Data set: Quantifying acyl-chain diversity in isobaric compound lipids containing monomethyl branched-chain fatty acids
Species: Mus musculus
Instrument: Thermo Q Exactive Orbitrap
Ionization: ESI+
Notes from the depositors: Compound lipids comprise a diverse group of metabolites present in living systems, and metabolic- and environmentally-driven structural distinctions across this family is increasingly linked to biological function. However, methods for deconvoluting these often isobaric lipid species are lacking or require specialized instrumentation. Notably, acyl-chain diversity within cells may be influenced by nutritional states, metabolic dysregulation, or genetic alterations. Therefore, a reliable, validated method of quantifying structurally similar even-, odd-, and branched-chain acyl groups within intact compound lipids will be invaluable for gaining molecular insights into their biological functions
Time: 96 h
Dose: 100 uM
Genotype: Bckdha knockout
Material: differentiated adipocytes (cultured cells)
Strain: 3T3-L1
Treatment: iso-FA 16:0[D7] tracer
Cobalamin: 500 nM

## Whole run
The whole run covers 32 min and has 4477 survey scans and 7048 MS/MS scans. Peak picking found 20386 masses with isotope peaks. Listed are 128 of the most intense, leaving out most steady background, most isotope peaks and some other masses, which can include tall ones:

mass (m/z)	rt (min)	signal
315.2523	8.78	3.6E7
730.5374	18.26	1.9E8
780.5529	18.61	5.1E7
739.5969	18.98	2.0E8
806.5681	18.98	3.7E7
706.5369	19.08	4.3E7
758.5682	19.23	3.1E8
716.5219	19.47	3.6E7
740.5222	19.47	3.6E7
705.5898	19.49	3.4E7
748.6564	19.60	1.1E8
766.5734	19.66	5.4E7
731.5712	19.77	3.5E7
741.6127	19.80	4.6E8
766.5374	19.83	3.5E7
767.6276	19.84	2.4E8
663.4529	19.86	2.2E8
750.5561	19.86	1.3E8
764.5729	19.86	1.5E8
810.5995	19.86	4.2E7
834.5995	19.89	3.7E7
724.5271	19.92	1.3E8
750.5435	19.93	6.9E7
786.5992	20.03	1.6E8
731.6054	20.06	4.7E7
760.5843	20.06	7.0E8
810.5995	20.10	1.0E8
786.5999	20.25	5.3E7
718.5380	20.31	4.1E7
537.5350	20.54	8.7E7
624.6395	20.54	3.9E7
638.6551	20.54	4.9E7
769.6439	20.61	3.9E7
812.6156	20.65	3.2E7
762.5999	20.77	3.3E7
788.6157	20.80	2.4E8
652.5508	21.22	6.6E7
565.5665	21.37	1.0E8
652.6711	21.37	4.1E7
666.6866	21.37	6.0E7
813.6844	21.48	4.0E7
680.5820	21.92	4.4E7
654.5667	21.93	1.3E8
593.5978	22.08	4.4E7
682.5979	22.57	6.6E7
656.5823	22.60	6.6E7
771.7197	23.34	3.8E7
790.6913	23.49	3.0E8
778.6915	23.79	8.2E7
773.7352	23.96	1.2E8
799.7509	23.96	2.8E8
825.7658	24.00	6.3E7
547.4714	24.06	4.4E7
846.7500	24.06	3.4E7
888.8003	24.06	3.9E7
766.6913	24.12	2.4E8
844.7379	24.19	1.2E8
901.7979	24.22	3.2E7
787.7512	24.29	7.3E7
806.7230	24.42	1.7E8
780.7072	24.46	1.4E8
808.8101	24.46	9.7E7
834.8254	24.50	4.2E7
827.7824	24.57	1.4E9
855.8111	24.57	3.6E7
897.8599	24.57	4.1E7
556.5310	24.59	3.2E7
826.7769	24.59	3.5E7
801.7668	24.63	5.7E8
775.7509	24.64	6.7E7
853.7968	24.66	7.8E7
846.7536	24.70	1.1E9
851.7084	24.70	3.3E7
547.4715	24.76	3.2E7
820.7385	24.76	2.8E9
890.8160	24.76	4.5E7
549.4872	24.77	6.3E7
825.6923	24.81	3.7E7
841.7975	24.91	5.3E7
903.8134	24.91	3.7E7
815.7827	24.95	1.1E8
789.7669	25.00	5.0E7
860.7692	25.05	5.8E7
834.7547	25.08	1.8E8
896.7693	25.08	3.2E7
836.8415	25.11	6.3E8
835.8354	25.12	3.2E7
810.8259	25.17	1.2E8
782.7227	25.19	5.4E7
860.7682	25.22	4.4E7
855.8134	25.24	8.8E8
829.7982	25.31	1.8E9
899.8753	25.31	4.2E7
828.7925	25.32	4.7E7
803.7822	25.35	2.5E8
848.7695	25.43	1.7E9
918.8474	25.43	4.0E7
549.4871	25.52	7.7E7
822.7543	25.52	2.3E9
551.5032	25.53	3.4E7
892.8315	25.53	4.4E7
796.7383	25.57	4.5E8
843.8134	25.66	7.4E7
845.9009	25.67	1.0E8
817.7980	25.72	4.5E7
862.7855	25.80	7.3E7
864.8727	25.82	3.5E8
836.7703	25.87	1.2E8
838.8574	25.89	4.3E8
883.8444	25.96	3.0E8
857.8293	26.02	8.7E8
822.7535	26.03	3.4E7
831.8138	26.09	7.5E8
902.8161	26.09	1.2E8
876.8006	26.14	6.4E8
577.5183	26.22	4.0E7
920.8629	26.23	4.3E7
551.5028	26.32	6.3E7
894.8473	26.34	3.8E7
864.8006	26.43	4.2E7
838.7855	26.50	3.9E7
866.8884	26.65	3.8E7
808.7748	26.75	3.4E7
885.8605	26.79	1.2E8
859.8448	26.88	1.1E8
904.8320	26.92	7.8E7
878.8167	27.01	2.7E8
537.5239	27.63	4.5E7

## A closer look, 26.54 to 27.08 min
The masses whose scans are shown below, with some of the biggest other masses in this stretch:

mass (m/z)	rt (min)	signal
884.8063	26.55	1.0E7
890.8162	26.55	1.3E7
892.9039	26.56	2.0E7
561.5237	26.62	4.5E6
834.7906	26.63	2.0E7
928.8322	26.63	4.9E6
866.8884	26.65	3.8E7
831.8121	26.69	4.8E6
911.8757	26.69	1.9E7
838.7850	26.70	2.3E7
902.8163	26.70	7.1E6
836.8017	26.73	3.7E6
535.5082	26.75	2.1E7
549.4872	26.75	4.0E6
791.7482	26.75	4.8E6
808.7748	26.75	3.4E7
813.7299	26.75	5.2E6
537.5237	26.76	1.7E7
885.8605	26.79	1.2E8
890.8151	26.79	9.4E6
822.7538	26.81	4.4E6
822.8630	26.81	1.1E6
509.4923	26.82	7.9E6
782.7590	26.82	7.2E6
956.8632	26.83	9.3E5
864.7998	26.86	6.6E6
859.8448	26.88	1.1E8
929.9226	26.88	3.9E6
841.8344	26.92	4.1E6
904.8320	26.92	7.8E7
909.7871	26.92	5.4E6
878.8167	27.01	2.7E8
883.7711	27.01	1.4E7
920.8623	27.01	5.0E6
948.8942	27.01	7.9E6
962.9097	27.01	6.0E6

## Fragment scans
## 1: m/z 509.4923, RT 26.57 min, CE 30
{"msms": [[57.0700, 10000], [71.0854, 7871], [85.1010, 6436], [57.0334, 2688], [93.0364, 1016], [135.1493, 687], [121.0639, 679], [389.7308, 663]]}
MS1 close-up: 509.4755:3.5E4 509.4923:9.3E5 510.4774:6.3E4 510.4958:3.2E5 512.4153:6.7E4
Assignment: Tentative composition C33H65O3+.
Annotated peaks:
- 121.0639 = C8H9O+
- 85.1010 = C6H13+
- 71.0854 = C5H11+
- 57.0700 = C4H9+
- 57.0334 = C3H5O+

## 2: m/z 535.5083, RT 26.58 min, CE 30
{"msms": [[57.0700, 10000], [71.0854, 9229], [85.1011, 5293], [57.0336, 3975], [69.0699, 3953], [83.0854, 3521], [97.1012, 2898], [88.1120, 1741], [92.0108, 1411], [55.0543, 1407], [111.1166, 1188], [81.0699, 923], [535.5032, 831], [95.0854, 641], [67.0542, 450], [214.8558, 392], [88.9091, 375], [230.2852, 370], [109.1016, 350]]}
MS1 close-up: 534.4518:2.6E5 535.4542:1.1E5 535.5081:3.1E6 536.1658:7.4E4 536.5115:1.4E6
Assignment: Level 4: C35H67O3+.
Annotated peaks:
- 535.5032 = precursor
- 111.1166 = C8H15+
- 97.1012 = C7H13+
- 95.0854 = C7H11+
- 85.1011 = C6H13+
- 83.0854 = C6H11+
- 81.0699 = C6H9+
- 71.0854 = C5H11+
- 69.0699 = C5H9+
- 67.0542 = C5H7+
- 57.0700 = C4H9+
- 57.0336 = C3H5O+
- 55.0543 = C4H7+

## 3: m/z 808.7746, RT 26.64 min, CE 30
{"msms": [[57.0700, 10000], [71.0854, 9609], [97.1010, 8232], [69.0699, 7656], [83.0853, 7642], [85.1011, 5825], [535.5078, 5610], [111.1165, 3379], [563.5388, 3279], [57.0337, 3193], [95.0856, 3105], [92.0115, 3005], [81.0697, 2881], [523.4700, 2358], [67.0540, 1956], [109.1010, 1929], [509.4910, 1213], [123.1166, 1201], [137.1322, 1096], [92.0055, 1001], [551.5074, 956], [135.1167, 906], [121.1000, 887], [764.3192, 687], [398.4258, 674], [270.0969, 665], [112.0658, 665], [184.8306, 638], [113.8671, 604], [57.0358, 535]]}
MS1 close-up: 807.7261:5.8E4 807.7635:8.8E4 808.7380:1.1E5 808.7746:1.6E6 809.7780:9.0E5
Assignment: Ion C51H102NO5+, likely [M+NH4]+ of C51H98O5; structure open.
Annotated peaks:
- 563.5388 = C37H71O3+
- 535.5078 = C35H67O3+
- 523.4700 = C33H63O4+
- 509.4910 = C33H65O3+
- 137.1322 = C10H17+
- 135.1167 = C10H15+
- 123.1166 = C9H15+
- 121.1000 = C9H13+
- 111.1165 = C8H15+
- 109.1010 = C8H13+
- 97.1010 = C7H13+
- 95.0856 = C7H11+
- 85.1011 = C6H13+
- 83.0853 = C6H11+
- 81.0697 = C6H9+
- 71.0854 = C5H11+
- 69.0699 = C5H9+
- 67.0540 = C5H7+
- 57.0700 = C4H9+
- 57.0337 = C3H5O+

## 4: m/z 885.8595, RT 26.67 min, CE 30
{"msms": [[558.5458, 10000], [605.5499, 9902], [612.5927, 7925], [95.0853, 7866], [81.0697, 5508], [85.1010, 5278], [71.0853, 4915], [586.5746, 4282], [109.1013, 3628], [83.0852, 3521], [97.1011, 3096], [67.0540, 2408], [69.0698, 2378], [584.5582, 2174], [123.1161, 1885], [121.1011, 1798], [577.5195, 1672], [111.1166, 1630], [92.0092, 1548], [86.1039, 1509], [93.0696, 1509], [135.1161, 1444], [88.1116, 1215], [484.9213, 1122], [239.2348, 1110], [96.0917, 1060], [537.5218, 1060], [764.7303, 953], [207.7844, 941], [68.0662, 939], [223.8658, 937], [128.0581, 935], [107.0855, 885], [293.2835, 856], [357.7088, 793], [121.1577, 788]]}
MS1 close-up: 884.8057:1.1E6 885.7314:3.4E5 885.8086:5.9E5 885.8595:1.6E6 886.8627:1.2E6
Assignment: Fragments with one fitting formula: 135.1161 C10H15+, 123.1161 C9H15+, 121.1011 C9H13+, 111.1166 C8H15+, 109.1013 C8H13+, 107.0855 C8H11+, 97.1011 C7H13+, 95.0853 C7H11+, 93.0696 C7H9+, 88.1116 C5H14N+, 85.1010 C6H13+, 83.0852 C6H11+, 81.0697 C6H9+, 71.0853 C5H11+, 69.0698 C5H9+, 67.0540 C5H7+. Formula: undetermined. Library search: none.

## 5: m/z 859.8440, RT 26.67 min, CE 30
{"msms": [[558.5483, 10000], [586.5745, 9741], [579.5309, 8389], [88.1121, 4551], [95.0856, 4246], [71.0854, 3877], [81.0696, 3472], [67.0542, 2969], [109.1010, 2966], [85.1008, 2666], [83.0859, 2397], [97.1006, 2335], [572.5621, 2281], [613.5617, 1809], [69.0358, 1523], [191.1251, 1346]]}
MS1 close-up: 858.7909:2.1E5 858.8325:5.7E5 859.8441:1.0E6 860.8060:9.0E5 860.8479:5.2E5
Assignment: Fragments with one fitting formula: 109.1010 C8H13+, 97.1006 C7H13+, 95.0856 C7H11+, 88.1121 C5H14N+, 85.1008 C6H13+, 83.0859 C6H11+, 81.0696 C6H9+, 71.0854 C5H11+, 67.0542 C5H7+. Formula: undetermined. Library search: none.

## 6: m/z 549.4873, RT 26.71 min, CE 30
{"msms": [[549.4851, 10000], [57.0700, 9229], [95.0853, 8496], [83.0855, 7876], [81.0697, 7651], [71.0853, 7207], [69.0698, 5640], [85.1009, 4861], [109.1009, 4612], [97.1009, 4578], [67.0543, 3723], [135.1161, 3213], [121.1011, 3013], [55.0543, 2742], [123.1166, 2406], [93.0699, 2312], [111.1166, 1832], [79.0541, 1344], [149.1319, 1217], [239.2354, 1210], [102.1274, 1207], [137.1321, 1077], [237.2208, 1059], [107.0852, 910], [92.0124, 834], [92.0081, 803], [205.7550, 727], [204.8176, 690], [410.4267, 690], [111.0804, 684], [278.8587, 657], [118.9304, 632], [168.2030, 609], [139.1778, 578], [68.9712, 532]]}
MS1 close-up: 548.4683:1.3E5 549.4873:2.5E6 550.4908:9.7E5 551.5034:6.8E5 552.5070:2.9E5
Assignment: Ion C35H65O4+, likely [M+H-H2O]+ of C35H66O5; structure open.
Annotated peaks:
- 549.4851 = precursor
- 237.2208 = C16H29O+
- 149.1319 = C11H17+
- 137.1321 = C10H17+
- 135.1161 = C10H15+
- 123.1166 = C9H15+
- 121.1011 = C9H13+
- 111.1166 = C8H15+
- 111.0804 = C7H11O+
- 109.1009 = C8H13+
- 107.0852 = C8H11+
- 97.1009 = C7H13+
- 95.0853 = C7H11+
- 93.0699 = C7H9+
- 85.1009 = C6H13+
- 83.0855 = C6H11+
- 81.0697 = C6H9+
- 79.0541 = C6H7+
- 71.0853 = C5H11+
- 69.0698 = C5H9+
- 67.0543 = C5H7+
- 57.0700 = C4H9+
- 55.0543 = C4H7+

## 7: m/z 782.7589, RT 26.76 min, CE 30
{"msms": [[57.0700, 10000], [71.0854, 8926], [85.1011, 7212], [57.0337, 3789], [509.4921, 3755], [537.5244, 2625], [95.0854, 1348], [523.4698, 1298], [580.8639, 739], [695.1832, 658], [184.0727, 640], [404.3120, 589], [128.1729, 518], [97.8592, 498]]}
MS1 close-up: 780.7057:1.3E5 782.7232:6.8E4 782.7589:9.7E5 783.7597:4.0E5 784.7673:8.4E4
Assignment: Ion C49H100NO5+, likely [M+NH4]+ of C49H96O5; structure open.
Annotated peaks:
- 537.5244 = C35H69O3+
- 509.4921 = C33H65O3+
- 95.0854 = C7H11+
- 85.1011 = C6H13+
- 71.0854 = C5H11+
- 57.0700 = C4H9+
- 57.0337 = C3H5O+

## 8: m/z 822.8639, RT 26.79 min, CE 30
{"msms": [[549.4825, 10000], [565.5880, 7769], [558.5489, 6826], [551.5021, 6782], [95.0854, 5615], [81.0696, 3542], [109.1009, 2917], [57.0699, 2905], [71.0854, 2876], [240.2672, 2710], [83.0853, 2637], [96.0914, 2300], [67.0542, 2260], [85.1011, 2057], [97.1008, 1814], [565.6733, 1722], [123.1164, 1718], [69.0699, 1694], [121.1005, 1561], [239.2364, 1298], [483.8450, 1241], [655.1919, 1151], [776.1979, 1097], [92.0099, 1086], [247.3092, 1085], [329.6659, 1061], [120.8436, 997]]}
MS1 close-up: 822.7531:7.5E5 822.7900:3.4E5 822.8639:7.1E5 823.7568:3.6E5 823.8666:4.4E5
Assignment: Fragments with one fitting formula: 123.1164 C9H15+, 121.1005 C9H13+, 109.1009 C8H13+, 97.1008 C7H13+, 95.0854 C7H11+, 85.1011 C6H13+, 83.0853 C6H11+, 81.0696 C6H9+, 71.0854 C5H11+, 69.0699 C5H9+, 67.0542 C5H7+, 57.0699 C4H9+. Formula: undetermined. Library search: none. The spectrum may be mixed.

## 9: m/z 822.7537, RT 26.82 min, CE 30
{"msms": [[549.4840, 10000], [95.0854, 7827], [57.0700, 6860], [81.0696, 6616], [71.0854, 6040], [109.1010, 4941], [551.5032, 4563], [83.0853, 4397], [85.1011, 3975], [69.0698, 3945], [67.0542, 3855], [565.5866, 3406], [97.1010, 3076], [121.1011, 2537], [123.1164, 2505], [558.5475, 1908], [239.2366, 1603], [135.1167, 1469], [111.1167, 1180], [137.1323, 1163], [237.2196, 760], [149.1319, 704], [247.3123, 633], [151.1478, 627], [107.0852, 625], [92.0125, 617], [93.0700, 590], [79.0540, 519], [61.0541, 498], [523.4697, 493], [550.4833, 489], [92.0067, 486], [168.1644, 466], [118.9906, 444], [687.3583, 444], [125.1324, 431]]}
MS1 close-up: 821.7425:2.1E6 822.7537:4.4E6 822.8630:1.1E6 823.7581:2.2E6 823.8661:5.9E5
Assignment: [M+NH4]+ of TG 48:1, C51H96O6 (rule-based lipid annotation). Only the total of carbons and double bonds is known.
Annotated peaks:
- 551.5032 = C35H67O4+
- 550.4833 = C34H64NO4+
- 523.4697 = C33H63O4+
- 239.2366 = C16H31O+
- 151.1478 = C11H19+
- 149.1319 = C11H17+
- 137.1323 = C10H17+
- 135.1167 = C10H15+
- 125.1324 = C9H17+
- 123.1164 = C9H15+
- 121.1011 = C9H13+
- 111.1167 = C8H15+
- 109.1010 = C8H13+
- 107.0852 = C8H11+
- 97.1010 = C7H13+
- 95.0854 = C7H11+
- 93.0700 = C7H9+
- 85.1011 = C6H13+
- 83.0853 = C6H11+
- 81.0696 = C6H9+
- 79.0540 = C6H7+
- 71.0854 = C5H11+
- 69.0698 = C5H9+
- 67.0542 = C5H7+
- 57.0700 = C4H9+

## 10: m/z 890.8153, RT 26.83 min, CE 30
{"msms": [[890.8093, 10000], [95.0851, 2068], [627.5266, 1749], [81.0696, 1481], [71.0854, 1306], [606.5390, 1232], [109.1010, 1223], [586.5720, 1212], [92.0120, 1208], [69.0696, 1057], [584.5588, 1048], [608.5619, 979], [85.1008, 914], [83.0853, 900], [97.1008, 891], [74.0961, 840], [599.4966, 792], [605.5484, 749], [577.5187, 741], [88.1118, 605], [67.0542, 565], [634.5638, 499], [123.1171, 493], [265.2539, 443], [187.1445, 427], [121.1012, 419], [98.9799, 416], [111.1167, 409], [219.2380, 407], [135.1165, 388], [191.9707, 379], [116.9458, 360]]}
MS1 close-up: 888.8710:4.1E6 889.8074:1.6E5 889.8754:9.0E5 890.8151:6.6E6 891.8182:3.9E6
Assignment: Fragments with one fitting formula: 135.1165 C10H15+, 123.1171 C9H15+, 121.1012 C9H13+, 111.1167 C8H15+, 109.1010 C8H13+, 97.1008 C7H13+, 95.0851 C7H11+, 88.1118 C5H14N+, 85.1008 C6H13+, 83.0853 C6H11+, 81.0696 C6H9+, 74.0961 C4H12N+, 71.0854 C5H11+, 69.0696 C5H9+, 67.0542 C5H7+. Formula: undetermined. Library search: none.

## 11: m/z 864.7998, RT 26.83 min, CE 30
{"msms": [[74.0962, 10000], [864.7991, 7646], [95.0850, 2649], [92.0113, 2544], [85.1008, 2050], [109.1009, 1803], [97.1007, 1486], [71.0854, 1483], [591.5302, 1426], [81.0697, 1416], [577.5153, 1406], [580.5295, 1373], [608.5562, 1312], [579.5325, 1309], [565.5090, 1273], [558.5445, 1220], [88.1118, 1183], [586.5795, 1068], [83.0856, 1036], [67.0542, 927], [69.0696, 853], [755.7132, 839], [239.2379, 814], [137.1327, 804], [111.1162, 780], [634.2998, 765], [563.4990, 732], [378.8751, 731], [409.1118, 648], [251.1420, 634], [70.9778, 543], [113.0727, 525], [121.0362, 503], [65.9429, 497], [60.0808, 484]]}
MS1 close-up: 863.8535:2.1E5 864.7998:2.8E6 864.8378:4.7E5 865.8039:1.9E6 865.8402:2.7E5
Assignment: Composition C54H106NO6+; not identified further.
Annotated peaks:
- 864.7991 = precursor
- 755.7132 = C47H95O6+
- 580.5295 = C36H70NO4+
- 579.5325 = C37H71O4+
- 558.5445 = C34H72NO4+
- 251.1420 = C18H19O+
- 137.1327 = C10H17+
- 111.1162 = C8H15+
- 109.1009 = C8H13+
- 97.1007 = C7H13+
- 95.0850 = C7H11+
- 85.1008 = C6H13+
- 83.0856 = C6H11+
- 81.0697 = C6H9+
- 71.0854 = C5H11+
- 69.0696 = C5H9+
- 67.0542 = C5H7+

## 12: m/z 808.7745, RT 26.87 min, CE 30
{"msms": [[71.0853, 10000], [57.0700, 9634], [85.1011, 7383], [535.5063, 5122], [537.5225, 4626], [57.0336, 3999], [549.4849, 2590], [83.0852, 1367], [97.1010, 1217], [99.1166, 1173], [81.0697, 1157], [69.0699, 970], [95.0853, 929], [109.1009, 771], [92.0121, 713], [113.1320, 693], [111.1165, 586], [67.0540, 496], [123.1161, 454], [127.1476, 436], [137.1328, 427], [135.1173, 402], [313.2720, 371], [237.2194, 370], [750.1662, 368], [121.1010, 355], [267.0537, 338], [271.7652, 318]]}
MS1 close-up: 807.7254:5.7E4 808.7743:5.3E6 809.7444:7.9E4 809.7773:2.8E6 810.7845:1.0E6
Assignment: Ion C51H102NO5+, likely [M+NH4]+ of C51H98O5; structure open. Class: Glycerolipids.
Annotated peaks:
- 537.5225 = C35H69O3+
- 535.5063 = C35H67O3+
- 137.1328 = C10H17+
- 135.1173 = C10H15+
- 127.1476 = C9H19+
- 123.1161 = C9H15+
- 113.1320 = C8H17+
- 111.1165 = C8H15+
- 109.1009 = C8H13+
- 99.1166 = C7H15+
- 97.1010 = C7H13+
- 95.0853 = C7H11+
- 85.1011 = C6H13+
- 83.0852 = C6H11+
- 81.0697 = C6H9+
- 71.0853 = C5H11+
- 69.0699 = C5H9+
- 67.0540 = C5H7+
- 57.0700 = C4H9+
- 57.0336 = C3H5O+

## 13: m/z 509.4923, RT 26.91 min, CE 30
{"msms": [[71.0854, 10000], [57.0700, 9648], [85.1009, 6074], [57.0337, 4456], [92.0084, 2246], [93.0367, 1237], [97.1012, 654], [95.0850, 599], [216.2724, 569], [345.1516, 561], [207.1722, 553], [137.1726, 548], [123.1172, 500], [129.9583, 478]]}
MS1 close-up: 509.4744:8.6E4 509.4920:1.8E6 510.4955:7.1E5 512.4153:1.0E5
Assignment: Appears at about the same time as scan 7, which has this ion among its fragments, so it may be a piece broken off in the ion source. Without that clue: Tentative composition C33H65O3+.
Annotated peaks:
- 123.1172 = C9H15+
- 97.1012 = C7H13+
- 95.0850 = C7H11+
- 85.1009 = C6H13+
- 71.0854 = C5H11+
- 57.0700 = C4H9+
- 57.0337 = C3H5O+

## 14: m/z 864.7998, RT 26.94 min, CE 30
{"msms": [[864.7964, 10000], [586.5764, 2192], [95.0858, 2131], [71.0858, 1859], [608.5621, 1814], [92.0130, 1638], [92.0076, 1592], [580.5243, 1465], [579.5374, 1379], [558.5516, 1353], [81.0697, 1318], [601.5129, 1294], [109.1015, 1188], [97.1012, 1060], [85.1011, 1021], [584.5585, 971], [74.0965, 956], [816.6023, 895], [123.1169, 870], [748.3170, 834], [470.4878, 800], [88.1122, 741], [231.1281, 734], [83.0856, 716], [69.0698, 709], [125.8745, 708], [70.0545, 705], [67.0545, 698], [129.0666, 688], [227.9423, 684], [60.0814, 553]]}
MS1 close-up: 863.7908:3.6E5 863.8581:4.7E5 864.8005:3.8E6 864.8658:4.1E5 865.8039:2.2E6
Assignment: Composition C54H106NO6+; not identified further.
Annotated peaks:
- 864.7964 = precursor
- 608.5621 = C38H74NO4+
- 586.5764 = C36H76NO4+
- 584.5585 = C36H74NO4+
- 123.1169 = C9H15+
- 109.1015 = C8H13+
- 97.1012 = C7H13+
- 95.0858 = C7H11+
- 85.1011 = C6H13+
- 83.0856 = C6H11+
- 81.0697 = C6H9+
- 71.0858 = C5H11+
- 69.0698 = C5H9+
- 67.0545 = C5H7+

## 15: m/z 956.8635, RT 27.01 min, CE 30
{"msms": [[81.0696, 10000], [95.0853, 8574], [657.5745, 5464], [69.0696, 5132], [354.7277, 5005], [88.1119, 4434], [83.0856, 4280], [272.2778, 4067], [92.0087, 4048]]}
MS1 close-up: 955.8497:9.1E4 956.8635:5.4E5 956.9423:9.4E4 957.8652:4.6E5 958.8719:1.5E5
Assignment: Composition C61H114NO6+; not identified further.
Annotated peaks:
- 95.0853 = C7H11+
- 83.0856 = C6H11+
- 81.0696 = C6H9+
- 69.0696 = C5H9+

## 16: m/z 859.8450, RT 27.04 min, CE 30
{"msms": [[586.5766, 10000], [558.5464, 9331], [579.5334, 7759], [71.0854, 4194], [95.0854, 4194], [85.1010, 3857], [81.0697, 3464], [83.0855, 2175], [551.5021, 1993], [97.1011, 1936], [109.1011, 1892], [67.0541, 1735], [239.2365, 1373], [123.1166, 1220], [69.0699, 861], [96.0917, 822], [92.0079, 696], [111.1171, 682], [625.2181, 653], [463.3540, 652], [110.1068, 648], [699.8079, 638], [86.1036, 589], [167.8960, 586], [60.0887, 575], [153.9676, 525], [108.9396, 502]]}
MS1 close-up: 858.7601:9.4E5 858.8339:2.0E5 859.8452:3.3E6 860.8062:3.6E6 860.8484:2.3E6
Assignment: Fragments with one fitting formula: 123.1166 C9H15+, 111.1171 C8H15+, 109.1011 C8H13+, 97.1011 C7H13+, 95.0854 C7H11+, 85.1010 C6H13+, 83.0855 C6H11+, 81.0697 C6H9+, 71.0854 C5H11+, 69.0699 C5H9+, 67.0541 C5H7+. Formula: undetermined. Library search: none.

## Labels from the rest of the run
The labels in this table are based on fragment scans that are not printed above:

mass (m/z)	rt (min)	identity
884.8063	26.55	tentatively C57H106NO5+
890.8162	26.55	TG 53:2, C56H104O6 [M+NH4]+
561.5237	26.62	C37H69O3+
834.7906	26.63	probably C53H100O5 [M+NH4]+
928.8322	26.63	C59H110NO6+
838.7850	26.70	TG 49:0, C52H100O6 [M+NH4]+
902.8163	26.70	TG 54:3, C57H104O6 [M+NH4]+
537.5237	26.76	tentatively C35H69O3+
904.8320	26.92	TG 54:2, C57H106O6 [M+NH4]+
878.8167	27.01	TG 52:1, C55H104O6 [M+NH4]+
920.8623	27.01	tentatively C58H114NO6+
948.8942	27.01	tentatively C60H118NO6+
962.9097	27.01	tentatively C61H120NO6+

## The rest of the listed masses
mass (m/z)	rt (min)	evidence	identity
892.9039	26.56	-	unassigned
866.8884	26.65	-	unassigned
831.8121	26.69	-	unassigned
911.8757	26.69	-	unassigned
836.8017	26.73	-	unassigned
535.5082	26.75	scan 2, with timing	C35H67O3+, probably an in-source fragment of the molecule that gives 808.7748 (C51H98O5)
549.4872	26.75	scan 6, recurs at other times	probably C35H66O5 [M+H-H2O]+ (perhaps background, or a peak's tail)
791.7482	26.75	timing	probably [M+H]+ of the molecule that gives 808.7748 (C51H98O5)
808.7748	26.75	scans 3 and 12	probably C51H98O5 [M+NH4]+
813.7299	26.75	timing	probably [M+Na]+ of the molecule that gives 808.7748 (C51H98O5)
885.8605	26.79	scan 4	unassigned
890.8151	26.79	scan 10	unassigned
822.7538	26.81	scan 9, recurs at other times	TG 48:1, C51H96O6 [M+NH4]+ (perhaps background, or a peak's tail)
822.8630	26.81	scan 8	unassigned
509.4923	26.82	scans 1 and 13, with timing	C33H65O3+, probably an in-source fragment of the molecule that gives 782.7590 (C49H96O5)
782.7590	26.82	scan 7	probably C49H96O5 [M+NH4]+
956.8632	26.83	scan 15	C61H114NO6+
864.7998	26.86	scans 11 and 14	C54H106NO6+
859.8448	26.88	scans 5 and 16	unassigned
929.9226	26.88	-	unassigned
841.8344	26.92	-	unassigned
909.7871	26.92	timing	probably [M+Na]+ of the molecule that gives 904.8320 (TG 54:2)
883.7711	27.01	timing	probably [M+Na]+ of the molecule that gives 878.8167 (TG 52:1)

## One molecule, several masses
- At 26.75 min, 4 masses probably come from one molecule, C51H98O5: 808.7748 [M+NH4]+, 791.7482 [M+H]+, 813.7299 [M+Na]+ and 535.5082 fragment.
- At 26.82 min, 2 masses probably come from one molecule, C49H96O5: 782.7590 [M+NH4]+ and 509.4923 fragment.
- At 26.92 min, 2 masses probably come from one molecule, TG 54:2 (C57H106O6): 904.8320 [M+NH4]+ and 909.7871 [M+Na]+.
- At 27.01 min, 2 masses probably come from one molecule, TG 52:1 (C55H104O6): 878.8167 [M+NH4]+ and 883.7711 [M+Na]+.